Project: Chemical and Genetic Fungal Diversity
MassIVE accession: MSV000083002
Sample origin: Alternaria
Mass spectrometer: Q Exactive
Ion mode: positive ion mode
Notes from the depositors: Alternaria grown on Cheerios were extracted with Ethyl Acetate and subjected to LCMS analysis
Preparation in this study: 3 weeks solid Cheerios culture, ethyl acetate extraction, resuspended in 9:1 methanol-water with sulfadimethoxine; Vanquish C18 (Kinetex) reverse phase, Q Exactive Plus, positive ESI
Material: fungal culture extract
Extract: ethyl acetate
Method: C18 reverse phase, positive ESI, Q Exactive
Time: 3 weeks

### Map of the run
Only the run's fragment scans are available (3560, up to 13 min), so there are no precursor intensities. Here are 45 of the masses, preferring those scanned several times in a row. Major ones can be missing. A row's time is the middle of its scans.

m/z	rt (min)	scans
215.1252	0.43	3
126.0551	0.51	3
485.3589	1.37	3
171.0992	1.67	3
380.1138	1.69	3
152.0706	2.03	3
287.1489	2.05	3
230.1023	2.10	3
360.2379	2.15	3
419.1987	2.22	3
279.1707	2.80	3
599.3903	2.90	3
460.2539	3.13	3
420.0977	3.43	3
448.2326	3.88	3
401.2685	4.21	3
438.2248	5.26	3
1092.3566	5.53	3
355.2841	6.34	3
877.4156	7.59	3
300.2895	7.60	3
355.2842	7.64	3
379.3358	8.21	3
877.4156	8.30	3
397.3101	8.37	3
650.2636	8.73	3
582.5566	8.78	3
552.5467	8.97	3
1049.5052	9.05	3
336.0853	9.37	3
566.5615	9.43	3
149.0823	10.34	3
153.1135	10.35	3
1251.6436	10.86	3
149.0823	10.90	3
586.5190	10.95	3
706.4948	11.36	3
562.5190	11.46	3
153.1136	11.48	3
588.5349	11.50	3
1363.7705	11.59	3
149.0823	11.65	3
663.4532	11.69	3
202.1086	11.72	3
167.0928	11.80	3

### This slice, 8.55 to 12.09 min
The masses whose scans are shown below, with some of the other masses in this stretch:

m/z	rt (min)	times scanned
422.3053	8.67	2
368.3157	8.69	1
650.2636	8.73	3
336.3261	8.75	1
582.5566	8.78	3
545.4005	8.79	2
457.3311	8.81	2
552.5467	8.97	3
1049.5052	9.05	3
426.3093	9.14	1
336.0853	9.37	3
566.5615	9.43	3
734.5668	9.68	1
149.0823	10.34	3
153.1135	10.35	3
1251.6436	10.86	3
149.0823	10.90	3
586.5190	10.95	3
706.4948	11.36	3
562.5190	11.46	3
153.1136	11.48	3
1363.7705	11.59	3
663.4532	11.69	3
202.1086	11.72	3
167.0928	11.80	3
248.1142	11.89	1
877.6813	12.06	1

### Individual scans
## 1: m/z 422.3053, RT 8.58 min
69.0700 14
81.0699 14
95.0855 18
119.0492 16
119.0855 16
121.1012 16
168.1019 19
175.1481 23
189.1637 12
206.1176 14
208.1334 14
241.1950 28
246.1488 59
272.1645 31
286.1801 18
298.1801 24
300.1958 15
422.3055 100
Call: Best ion formula, uncertain: C28H40NO2+.

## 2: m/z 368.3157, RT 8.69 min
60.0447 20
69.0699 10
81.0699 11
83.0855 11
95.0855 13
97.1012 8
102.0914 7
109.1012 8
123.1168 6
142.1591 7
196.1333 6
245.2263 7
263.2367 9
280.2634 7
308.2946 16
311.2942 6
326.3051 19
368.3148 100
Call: The ion is C22H42NO3+.

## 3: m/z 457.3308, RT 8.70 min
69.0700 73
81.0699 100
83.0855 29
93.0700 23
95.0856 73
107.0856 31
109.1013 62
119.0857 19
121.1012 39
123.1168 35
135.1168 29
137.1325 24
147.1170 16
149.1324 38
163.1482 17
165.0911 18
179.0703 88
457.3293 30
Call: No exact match. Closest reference: Ergosterol peroxide, CC(C)C(C)C=CC(C)C1CCC2C1(C)CCC1C23C=CC2(CC(O)CCC12C)OO3 ([M+H]+ 429.3363), shifted by +27.9949 (+CO). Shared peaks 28, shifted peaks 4. Ion C29H45O4+, neutral C29H44O4. The link is tentative.

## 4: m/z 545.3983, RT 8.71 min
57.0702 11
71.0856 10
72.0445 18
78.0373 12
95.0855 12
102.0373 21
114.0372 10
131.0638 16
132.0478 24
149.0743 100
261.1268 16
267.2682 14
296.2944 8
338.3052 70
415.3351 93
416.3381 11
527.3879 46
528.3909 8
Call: Assigned ions: 527.3879 C29H55N2O4S+, 415.3351 C23H47N2O2S+, 338.3052 C21H40NO2+, 149.0743 C5H13N2OS+, 132.0478 C5H10NOS+, 102.0373 C4H8NS+. Ion C29H57N2O5S+, likely [M+H]+ of C29H56N2O5S; structure open. Class: Fatty Acyls.
Ranked candidates for C29H56N2O5S [M+H]+: CCCCCCCCCCCCCCCCCC(=O)SCCNC(=O)CCNC(=O)C(O)C(C)(C)CO (in silico), p=0.21 | other, p=0.79

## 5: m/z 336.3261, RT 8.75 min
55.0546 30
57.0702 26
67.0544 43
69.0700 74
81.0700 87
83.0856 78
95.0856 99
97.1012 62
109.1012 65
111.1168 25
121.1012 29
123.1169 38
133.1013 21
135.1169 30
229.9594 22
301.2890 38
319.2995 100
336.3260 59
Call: Fragments: 319.2995 C22H39O+, 95.0856 C7H11+, 81.0700 C6H9+. Ion C22H42NO+, likely [M+H]+ of C22H41NO; structure open.

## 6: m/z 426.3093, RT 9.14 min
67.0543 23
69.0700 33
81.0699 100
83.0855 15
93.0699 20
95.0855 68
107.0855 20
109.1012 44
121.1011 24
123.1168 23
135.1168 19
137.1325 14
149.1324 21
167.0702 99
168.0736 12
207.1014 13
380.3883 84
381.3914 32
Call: By mass alone: 109.1012 C8H13+, 95.0855 C7H11+, 81.0699 C6H9+, 69.0700 C5H9+, 67.0543 C5H7+.

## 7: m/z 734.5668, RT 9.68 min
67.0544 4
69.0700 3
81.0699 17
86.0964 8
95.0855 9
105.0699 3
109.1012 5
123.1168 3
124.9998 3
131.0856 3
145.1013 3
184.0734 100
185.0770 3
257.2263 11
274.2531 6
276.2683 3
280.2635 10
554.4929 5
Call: phosphatidylcholine; PC 32:0; C40H80NO8P; [M+H]+.

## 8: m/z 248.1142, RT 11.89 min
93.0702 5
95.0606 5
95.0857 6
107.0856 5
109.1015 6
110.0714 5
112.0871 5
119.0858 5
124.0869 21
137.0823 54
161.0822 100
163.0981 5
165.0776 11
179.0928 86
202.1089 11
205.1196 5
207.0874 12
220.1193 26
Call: Fragment formulas: 179.0928 C8H11N4O+, 161.0822 C8H9N4+, 137.0823 C6H9N4+. Best ion formula, uncertain: C11H14N5O2+.

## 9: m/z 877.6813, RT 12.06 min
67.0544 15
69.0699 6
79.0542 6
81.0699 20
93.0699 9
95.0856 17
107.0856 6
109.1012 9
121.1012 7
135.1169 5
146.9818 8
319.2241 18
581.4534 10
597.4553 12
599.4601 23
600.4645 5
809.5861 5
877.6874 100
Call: By mass alone: 109.1012 C8H13+, 95.0856 C7H11+, 93.0699 C7H9+, 81.0699 C6H9+, 67.0544 C5H7+.

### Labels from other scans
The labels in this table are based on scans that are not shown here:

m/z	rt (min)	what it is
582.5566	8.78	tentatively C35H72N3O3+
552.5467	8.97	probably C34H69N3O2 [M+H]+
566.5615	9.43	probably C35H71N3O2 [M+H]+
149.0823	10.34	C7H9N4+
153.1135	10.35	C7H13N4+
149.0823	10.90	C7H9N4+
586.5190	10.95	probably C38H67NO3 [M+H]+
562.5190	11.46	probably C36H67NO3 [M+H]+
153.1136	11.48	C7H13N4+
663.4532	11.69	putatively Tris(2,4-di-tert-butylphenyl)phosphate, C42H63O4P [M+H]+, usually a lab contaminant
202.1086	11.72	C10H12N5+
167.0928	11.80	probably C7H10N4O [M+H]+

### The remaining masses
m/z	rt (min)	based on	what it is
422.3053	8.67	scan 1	tentatively C28H40NO2+
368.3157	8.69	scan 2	C22H42NO3+
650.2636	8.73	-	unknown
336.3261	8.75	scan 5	probably C22H41NO [M+H]+
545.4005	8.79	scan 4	probably C29H56N2O5S [M+H]+
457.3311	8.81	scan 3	probably C29H44O4 [M+H]+
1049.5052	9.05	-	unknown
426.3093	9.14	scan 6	unknown
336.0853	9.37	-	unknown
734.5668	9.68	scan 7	PC 32:0, C40H80NO8P [M+H]+
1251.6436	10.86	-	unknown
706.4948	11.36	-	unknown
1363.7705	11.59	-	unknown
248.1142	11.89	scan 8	tentatively C11H14N5O2+
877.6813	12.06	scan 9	unknown